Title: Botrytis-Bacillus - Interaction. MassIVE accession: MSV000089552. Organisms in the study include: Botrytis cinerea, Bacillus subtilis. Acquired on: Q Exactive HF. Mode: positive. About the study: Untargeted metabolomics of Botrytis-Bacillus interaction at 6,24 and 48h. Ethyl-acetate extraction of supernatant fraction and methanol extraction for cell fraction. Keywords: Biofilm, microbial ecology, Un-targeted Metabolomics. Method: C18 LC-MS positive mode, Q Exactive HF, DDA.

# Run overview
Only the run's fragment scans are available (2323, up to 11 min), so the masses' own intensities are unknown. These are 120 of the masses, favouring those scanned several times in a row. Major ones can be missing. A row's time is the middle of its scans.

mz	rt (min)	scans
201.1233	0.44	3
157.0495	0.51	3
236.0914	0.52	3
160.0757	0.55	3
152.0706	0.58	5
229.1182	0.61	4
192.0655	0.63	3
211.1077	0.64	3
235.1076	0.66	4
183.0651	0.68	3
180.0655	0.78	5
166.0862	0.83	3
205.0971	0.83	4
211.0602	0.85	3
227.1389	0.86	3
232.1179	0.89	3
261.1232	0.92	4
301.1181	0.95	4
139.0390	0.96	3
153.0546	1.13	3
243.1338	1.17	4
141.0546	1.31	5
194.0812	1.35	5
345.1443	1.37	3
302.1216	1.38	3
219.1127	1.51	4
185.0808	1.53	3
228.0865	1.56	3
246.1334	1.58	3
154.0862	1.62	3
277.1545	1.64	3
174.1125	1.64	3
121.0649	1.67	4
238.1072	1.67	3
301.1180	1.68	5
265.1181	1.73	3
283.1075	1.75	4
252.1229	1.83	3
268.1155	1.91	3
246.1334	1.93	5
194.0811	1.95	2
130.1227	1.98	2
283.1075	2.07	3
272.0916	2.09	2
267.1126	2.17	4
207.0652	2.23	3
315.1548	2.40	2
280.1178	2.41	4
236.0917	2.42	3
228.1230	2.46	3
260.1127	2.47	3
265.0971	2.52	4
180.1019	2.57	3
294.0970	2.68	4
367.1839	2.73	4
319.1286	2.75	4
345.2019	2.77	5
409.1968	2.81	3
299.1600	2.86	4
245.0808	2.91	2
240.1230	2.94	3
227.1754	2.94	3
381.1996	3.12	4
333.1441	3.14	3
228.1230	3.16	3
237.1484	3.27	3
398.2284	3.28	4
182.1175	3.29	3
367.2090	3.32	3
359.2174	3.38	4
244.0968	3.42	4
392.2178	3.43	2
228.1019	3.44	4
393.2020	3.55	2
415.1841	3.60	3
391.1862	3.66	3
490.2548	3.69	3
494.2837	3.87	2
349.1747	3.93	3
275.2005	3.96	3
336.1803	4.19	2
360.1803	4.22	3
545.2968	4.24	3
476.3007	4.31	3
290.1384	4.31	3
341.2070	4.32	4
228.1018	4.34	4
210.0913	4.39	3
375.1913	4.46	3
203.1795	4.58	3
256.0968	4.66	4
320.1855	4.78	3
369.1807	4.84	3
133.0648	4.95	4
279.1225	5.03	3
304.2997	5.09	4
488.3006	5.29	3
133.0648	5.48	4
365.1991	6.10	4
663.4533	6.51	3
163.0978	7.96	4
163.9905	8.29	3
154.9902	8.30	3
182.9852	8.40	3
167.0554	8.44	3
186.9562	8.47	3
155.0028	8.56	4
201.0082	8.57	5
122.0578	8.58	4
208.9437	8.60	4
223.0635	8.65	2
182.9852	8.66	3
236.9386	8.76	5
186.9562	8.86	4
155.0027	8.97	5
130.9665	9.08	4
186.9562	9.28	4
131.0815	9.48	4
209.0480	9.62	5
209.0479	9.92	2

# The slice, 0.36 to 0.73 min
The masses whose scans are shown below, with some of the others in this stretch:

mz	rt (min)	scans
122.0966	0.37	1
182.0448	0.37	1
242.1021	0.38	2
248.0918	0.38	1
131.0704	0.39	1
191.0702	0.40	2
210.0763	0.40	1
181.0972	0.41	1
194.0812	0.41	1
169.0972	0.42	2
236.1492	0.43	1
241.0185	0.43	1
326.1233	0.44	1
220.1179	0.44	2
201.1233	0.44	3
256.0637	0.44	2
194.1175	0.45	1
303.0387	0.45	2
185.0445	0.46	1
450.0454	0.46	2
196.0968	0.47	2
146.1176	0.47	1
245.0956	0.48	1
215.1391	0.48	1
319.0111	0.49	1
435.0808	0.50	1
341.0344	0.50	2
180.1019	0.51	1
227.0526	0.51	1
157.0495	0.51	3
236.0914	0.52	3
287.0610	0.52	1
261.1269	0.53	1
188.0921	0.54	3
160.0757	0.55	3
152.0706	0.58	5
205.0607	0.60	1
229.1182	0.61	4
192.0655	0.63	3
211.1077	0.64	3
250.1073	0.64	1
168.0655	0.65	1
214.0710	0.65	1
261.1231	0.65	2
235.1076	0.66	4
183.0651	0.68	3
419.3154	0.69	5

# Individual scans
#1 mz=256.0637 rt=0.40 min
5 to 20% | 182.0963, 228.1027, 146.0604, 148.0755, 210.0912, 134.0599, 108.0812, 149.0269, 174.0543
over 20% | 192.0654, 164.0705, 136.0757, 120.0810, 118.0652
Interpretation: Tentative formulas, best first: C11H14NO4S+, score 0.83. If right, neutral C11H13NO4S, [M+H]+. Assuming C11H14NO4S+: assigned product ions: 192.0654 C10H10NO3+, 174.0543 C10H8NO2+, 164.0705 C9H10NO2+, 149.0269 C5H9O3S+, 148.0755 C9H10NO+, 146.0604 C9H8NO+, 136.0757 C8H10NO+, 134.0599 C8H8NO+, 120.0810 C8H10N+, 118.0652 C8H8N+, 108.0812 C7H10N+.

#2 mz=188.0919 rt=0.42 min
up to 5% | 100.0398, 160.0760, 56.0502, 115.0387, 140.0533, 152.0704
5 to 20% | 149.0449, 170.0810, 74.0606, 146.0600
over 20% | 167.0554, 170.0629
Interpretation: Likely siloxane background ion. Confidence 0.95.

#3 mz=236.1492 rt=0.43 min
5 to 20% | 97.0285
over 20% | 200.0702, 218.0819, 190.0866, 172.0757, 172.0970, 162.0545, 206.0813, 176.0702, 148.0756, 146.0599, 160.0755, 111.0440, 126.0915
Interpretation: Not annotated.

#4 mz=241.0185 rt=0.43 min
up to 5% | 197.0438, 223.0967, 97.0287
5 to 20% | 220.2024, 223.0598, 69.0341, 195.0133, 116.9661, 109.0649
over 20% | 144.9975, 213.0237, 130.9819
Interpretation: Neutral losses: CO to 213.0237. Fragments with one fitting formula: 69.0341 C4H5O+.

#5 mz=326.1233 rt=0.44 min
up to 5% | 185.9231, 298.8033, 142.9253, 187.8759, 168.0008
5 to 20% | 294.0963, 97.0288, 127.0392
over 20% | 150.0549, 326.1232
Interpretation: Ion formula C15H20NO7+; adduct and structure open. Confidence 0.98.
Assigned peaks: 97.0288 C5H5O2+; 127.0392 C6H7O3+; 150.0549 C8H8NO2+; 326.1232 precursor

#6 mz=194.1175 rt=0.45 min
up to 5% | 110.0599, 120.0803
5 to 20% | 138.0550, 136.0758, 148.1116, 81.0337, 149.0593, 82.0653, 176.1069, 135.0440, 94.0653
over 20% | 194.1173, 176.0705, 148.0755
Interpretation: Ion C11H16NO2+, likely [M+H]+ of C11H15NO2; structure open. Confidence 0.79.
Assigned peaks: 81.0337 C5H5O+; 82.0653 C5H8N+; 94.0653 C6H8N+; 110.0599 C6H8NO+ (C5H8O lost); 120.0803 C8H10N+ (C3H6O2 lost); 135.0440 C8H7O2+ (C3H9N lost); 136.0758 C8H10NO+ (C3H6O lost); 138.0550 C7H8NO2+ (C4H8 lost); 148.0755 C9H10NO+ (C2H6O lost); 148.1116 C10H14N+ (CH2O2 lost); 149.0593 C9H9O2+ (C2H7N lost); 176.1069 C11H14NO+ (H2O lost); 194.1173 precursor
Possible structures for C11H15NO2 [M+H]+ (probability): 6% Butyl 4-aminobenzoate, CCCCOC(=O)c1ccc(N)cc1; 4% 4-(Butylamino)benzoic acid, CCCCNc1ccc(C(=O)O)cc1; 90% something else

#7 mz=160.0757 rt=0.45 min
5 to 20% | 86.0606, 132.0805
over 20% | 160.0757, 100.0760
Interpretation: Ion formula C10H10NO+; adduct and structure open.

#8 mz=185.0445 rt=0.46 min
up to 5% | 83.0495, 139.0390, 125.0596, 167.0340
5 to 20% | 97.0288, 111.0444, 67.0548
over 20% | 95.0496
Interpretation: Ion formula C8H9O5+; adduct and structure open. Confidence 0.99.
Assigned peaks: 67.0548 C5H7+; 95.0496 C6H7O+ (C2H2O4 lost); 97.0288 C5H5O2+ (C3H4O3 lost); 111.0444 C6H7O2+ (C2H2O3 lost)

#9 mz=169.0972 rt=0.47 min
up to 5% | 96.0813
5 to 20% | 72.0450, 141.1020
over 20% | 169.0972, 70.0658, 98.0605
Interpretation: Ion formula C8H13N2O2+; adduct and structure open. Confidence 1.00. Class: Carboxylic acids and derivatives. Possibly formed in the source.
Assigned peaks: 70.0658 C4H8N+ (C4H5NO2 lost); 72.0450 C3H6NO+ (C5H7NO lost); 96.0813 C6H10N+ (C2H3NO2 lost); 98.0605 C5H8NO+ (C3H5NO lost); 141.1020 C7H13N2O+ (CO lost); 169.0972 precursor

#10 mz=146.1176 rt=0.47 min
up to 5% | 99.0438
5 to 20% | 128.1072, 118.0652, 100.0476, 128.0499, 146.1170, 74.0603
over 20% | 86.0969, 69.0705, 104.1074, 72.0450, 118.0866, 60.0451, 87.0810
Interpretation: Ion formula C7H16NO2+; adduct and structure open. Confidence 1.00.
Assigned peaks: 60.0451 C2H6NO+ (C5H10O lost); 69.0705 C5H9+ (C2H7NO2 lost); 72.0450 C3H6NO+ (C4H10O lost); 74.0603 C3H8NO+ (C4H8O lost); 86.0969 C5H12N+ (C2H4O2 lost); 87.0810 C5H11O+ (C2H5NO lost); 104.1074 C5H14NO+ (C2H2O lost); 118.0866 C5H12NO2+ (C2H4 lost); 128.1072 C7H14NO+ (H2O lost); 146.1170 precursor

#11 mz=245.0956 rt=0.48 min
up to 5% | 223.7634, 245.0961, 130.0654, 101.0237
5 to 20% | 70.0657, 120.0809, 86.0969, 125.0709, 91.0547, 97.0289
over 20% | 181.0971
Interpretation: Ion C10H17N2O3S+, likely [M+H]+ of C10H16N2O3S; structure open. Confidence 0.93. Class: Carboxylic acids and derivatives.
Assigned peaks: 70.0657 C4H8N+; 86.0969 C5H12N+; 91.0547 C7H7+; 97.0289 C5H5O2+; 120.0809 C8H10N+; 125.0709 C6H9N2O+; 181.0971 C9H13N2O2+ (CH4OS lost); 245.0961 precursor
Possible structures for C10H16N2O3S [M+H]+ (probability): 50% Cyclo(L-Pro-OMet), C[S+]([O-])CCC1NC(=O)C2CCCN2C1=O; 50% something else

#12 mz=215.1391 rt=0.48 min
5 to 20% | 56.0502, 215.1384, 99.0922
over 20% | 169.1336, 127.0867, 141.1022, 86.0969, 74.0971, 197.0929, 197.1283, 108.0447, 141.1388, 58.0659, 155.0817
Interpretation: Ion C10H19N2O3+, likely [M+H]+ of C10H18N2O3; structure open. Confidence 0.93.
Assigned peaks: 56.0502 C3H6N+; 58.0659 C3H8N+; 74.0971 C4H12N+; 86.0969 C5H12N+; 99.0922 C5H11N2+; 108.0447 C6H6NO+; 127.0867 C6H11N2O+ (C4H8O2 lost); 141.1022 C7H13N2O+ (C3H6O2 lost); 141.1388 C8H17N2+ (C2H2O3 lost); 155.0817 C7H11N2O2+ (C3H8O lost); 169.1336 C9H17N2O+ (CH2O2 lost); 197.1283 C10H17N2O2+ (H2O lost); 215.1384 precursor
Possible structures for C10H18N2O3 [M+H]+ (probability): 20% CC(C)CC1NC(=O)C(C(C)O)NC1=O; 8% 3-butan-2-yl-6-(1-hydroxyethyl)piperazine-2,5-dione, CCC(C)C1NC(=O)C(C(C)O)NC1=O (in silico); 72% something else

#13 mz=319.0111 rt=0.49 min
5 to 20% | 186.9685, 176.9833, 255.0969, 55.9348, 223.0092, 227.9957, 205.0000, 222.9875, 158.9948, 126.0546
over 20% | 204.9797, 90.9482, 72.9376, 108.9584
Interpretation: Likely inorganic or metal-containing ion. Confidence 0.80.

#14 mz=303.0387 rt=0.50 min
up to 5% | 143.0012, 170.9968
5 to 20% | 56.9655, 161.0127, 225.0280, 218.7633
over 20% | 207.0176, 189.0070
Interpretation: Likely metal adduct ion. Confidence 0.65.

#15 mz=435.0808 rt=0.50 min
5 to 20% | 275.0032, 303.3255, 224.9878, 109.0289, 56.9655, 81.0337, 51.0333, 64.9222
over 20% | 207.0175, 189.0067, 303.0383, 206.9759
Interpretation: Likely metal adduct ion. Confidence 0.71.

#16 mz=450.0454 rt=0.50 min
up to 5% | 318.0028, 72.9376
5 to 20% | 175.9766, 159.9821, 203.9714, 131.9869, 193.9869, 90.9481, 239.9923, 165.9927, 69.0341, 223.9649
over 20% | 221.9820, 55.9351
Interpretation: Likely inorganic or metal-containing ion. Confidence 0.80.

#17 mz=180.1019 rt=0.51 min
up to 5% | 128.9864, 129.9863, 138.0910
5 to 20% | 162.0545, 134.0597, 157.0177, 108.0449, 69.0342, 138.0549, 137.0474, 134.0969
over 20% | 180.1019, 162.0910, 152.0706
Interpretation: Ion C10H14NO2+, likely [M+H]+ of C10H13NO2; structure open. Confidence 0.87.
Assigned peaks: 69.0342 C4H5O+; 108.0449 C6H6NO+ (C4H8O lost); 134.0597 C8H8NO+ (C2H6O lost); 134.0969 C9H12N+ (CH2O2 lost); 137.0474 C7H7NO2+•; 138.0549 C7H8NO2+ (C3H6 lost); 138.0910 C8H12NO+ (C2H2O lost); 152.0706 C8H10NO2+ (C2H4 lost); 162.0910 C10H12NO+ (H2O lost); 180.1019 precursor

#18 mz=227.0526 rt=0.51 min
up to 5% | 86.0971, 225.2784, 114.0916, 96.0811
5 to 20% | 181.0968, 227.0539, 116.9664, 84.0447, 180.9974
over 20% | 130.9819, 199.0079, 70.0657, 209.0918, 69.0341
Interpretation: Fragments with one fitting formula: 84.0447 C4H6NO+.

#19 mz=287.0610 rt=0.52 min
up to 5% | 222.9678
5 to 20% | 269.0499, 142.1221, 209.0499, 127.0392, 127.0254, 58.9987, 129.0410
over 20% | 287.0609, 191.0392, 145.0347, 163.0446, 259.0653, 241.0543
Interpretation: Neutral losses: H2O to 269.0499.

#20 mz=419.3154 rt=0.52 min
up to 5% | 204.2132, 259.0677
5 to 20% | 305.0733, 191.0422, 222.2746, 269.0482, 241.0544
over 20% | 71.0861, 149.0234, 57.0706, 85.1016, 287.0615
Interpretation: Ion C26H43O4+, likely [M+H]+ of C26H42O4; structure open. Confidence 0.95. Class: Benzene and substituted derivatives.
Assigned peaks: 57.0706 C4H9+; 71.0861 C5H11+; 85.1016 C6H13+; 149.0234 C8H5O3+

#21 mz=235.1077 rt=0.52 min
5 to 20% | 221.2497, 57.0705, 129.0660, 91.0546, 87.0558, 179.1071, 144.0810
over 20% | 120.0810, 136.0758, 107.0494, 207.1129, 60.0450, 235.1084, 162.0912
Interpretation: Ion C12H15N2O3+, likely [M+H]+ of C12H14N2O3; structure open. Confidence 0.72. Class: Carboxylic acids and derivatives.
Assigned peaks: 57.0705 C4H9+; 60.0450 C2H6NO+; 87.0558 C3H7N2O+; 91.0546 C7H7+; 107.0494 C7H7O+; 120.0810 C8H10N+; 129.0660 C5H9N2O2+; 136.0758 C8H10NO+ (C4H5NO2 lost); 144.0810 C10H10N+ (C2H5NO3 lost); 162.0912 C10H12NO+ (C2H3NO2 lost); 179.1071 C11H15O2+ (CN2O lost); 207.1129 C11H15N2O2+ (CO lost); 235.1084 precursor
Possible structures (probability): 39% CYCLO(-PHE-SER), O=C1NC(Cc2ccccc2)C(=O)NC1CO as [M+H]+; 4% cyclo(L-Tyr-Ala), CC1NC(=O)C(Cc2ccc(O)cc2)NC1=O as [M+H]+; 4% Ser-phe, NC(CO)C(=O)NC(Cc1ccccc1)C(=O)O as [M+H-H2O]+; 53% something else

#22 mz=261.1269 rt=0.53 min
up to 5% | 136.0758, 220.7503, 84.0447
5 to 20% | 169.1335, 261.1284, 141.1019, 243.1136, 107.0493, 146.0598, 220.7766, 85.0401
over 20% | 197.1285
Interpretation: Ion C11H21N2O3S+, likely [M+H]+ of C11H20N2O3S; structure open. Confidence 0.95. Class: Carboxylic acids and derivatives.
Assigned peaks: 85.0401 C3H5N2O+; 107.0493 C7H7O+; 136.0758 C8H10NO+; 141.1019 C7H13N2O+; 146.0598 C9H8NO+; 169.1335 C9H17N2O+ (C2H4O2S lost); 197.1285 C10H17N2O2+ (CH4OS lost); 261.1284 precursor

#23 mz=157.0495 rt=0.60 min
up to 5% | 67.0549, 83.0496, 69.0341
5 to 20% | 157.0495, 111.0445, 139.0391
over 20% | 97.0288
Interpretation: Ion C7H9O4+, likely [M+H]+ of C7H8O4; structure open. Confidence 0.85.
Assigned peaks: 67.0549 C5H7+ (C2H2O4 lost); 69.0341 C4H5O+ (C3H4O3 lost); 83.0496 C5H7O+ (C2H2O3 lost); 97.0288 C5H5O2+ (C2H4O2 lost); 111.0445 C6H7O2+ (CH2O2 lost); 139.0391 C7H7O3+ (H2O lost); 157.0495 precursor

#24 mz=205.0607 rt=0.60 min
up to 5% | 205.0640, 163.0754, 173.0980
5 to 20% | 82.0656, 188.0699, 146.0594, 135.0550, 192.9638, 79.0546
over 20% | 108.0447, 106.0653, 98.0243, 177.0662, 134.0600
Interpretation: Best ion formula, uncertain: C10H9N2O3+. Confidence 0.81.
Assigned peaks: 79.0546 C6H7+; 98.0243 C4H4NO2+; 106.0653 C7H8N+ (C3HNO3 lost); 108.0447 C6H6NO+ (C4H3NO2 lost); 134.0600 C8H8NO+ (C2HNO2 lost); 135.0550 C7H7N2O+ (C3H2O2 lost); 146.0594 C9H8NO+ (CHNO2 lost); 177.0662 C9H9N2O2+ (CO lost)

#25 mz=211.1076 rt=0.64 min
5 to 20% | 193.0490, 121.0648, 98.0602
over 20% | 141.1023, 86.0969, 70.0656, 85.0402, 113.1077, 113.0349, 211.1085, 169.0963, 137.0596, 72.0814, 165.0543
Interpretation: Ion formula C10H15N2O3+; adduct and structure open. Confidence 0.99.
Assigned peaks: 70.0656 C4H8N+; 72.0814 C4H10N+; 85.0402 C3H5N2O+; 86.0969 C5H12N+; 98.0602 C5H8NO+; 113.0349 C4H5N2O2+ (C6H10O lost); 113.1077 C6H13N2+ (C4H2O3 lost); 121.0648 C8H9O+ (C2H6N2O2 lost); 137.0596 C8H9O2+ (C2H6N2O lost); 141.1023 C7H13N2O+ (C3H2O2 lost); 165.0543 C9H9O3+ (CH6N2 lost); 211.1085 precursor

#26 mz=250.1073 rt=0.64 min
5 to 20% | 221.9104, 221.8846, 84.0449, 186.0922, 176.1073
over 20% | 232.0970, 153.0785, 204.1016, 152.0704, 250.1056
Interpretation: Ion C13H16NO4+, likely [M+H]+ of C13H15NO4; structure open. Confidence 0.76.
Assigned peaks: 84.0449 C4H6NO+; 152.0704 C8H10NO2+ (C5H6O2 lost); 153.0785 C8H11NO2+•; 176.1073 C11H14NO+ (C2H2O3 lost); 186.0922 C12H12NO+ (CH2O2 + H2O lost); 204.1016 C12H14NO2+ (CH2O2 lost); 232.0970 C13H14NO3+ (H2O lost); 250.1056 precursor

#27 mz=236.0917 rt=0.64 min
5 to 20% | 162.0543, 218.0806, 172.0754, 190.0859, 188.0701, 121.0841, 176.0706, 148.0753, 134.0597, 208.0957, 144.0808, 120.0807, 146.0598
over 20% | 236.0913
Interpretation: Ion C12H14NO4+, likely [M+H]+ of C12H13NO4; structure open. Confidence 0.77.
Assigned peaks: 120.0807 C8H10N+; 134.0597 C8H8NO+; 144.0808 C10H10N+ (C2H4O4 lost); 146.0598 C9H8NO+ (C3H6O3 lost); 148.0753 C9H10NO+ (C3H4O3 lost); 162.0543 C9H8NO2+ (C3H6O2 lost); 172.0754 C11H10NO+ (CH2O2 + H2O lost); 176.0706 C10H10NO2+ (C2H4O2 lost); 188.0701 C11H10NO2+ (CH4O2 lost); 190.0859 C11H12NO2+ (CH2O2 lost); 218.0806 C12H12NO3+ (H2O lost); 236.0913 precursor

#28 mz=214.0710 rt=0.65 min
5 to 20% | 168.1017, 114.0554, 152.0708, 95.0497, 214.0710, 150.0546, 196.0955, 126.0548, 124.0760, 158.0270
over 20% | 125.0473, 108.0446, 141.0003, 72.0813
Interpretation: Ion C9H12NO5+, likely [M+H]+ of C9H11NO5; structure open. Confidence 0.95. Class: Carboxylic acids and derivatives.
Assigned peaks: 95.0497 C6H7O+; 108.0446 C6H6NO+; 114.0554 C5H8NO2+; 124.0760 C7H10NO+ (C2H2O4 lost); 125.0473 C6H7NO2+•; 126.0548 C6H8NO2+ (C3H4O3 lost); 150.0546 C8H8NO2+ (CH2O2 + H2O lost); 152.0708 C8H10NO2+ (CH2O3 lost); 214.0710 precursor
Possible structures for C9H11NO5 [M+H]+ (probability): 13% 2-(3,4-dihydroxyanilino)-3-hydroxypropanoic acid, O=C(O)C(CO)Nc1ccc(O)c(O)c1 (in silico); 87% something else

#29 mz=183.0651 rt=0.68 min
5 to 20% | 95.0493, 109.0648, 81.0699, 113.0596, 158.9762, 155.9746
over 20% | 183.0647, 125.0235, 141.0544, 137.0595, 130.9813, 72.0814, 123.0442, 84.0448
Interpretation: Ion C9H11O4+, likely [M+H]+ of C9H10O4; structure open. Confidence 0.83.
Assigned peaks: 81.0699 C6H9+; 95.0493 C6H7O+ (C3H4O3 lost); 109.0648 C7H9O+ (C2H2O3 lost); 113.0596 C6H9O2+ (C3H2O2 lost); 123.0442 C7H7O2+ (C2H4O2 lost); 125.0235 C6H5O3+ (C3H6O lost); 137.0595 C8H9O2+ (CH2O2 lost); 141.0544 C7H9O3+ (C2H2O lost); 183.0647 precursor

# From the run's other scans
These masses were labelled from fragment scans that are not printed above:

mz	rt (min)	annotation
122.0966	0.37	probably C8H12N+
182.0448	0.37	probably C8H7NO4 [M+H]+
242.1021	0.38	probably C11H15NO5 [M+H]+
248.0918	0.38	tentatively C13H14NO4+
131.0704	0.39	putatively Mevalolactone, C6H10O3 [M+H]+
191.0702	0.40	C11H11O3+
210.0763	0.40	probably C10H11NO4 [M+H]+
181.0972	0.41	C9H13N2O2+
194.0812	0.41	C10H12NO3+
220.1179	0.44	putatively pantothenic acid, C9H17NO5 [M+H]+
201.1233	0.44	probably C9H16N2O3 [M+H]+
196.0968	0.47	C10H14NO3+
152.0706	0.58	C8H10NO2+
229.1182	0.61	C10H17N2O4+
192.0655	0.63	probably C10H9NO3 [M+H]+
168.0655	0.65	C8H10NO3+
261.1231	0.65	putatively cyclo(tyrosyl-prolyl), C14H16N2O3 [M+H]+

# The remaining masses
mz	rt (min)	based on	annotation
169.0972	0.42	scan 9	C8H13N2O2+
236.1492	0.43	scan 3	unknown
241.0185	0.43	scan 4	unknown
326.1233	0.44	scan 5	C15H20NO7+
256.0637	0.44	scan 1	unknown
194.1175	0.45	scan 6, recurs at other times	probably C11H15NO2 [M+H]+ (perhaps background, or a peak's tail)
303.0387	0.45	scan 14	probably a metal adduct ion
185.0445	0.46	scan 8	C8H9O5+
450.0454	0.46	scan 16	probably an inorganic or metal-containing ion
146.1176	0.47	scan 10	C7H16NO2+
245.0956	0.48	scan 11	probably C10H16N2O3S [M+H]+
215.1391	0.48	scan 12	probably C10H18N2O3 [M+H]+
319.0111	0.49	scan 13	probably an inorganic or metal-containing ion
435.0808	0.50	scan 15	probably a metal adduct ion
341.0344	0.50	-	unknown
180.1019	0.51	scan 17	probably C10H13NO2 [M+H]+
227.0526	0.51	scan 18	unknown
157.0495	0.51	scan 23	probably C7H8O4 [M+H]+
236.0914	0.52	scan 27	probably C12H13NO4 [M+H]+
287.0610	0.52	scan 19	unknown
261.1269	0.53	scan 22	probably C11H20N2O3S [M+H]+
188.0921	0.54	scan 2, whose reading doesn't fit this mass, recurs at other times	unknown (perhaps background, or a peak's tail)
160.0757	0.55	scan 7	probably C10H10NO+
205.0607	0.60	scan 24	tentatively C10H9N2O3+
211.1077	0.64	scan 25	C10H15N2O3+
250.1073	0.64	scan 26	probably C13H15NO4 [M+H]+
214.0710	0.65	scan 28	probably C9H11NO5 [M+H]+
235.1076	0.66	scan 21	probably C12H14N2O3 [M+H]+
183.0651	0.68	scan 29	probably C9H10O4 [M+H]+
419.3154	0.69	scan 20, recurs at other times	probably C26H42O4 [M+H]+ (perhaps background, or a peak's tail)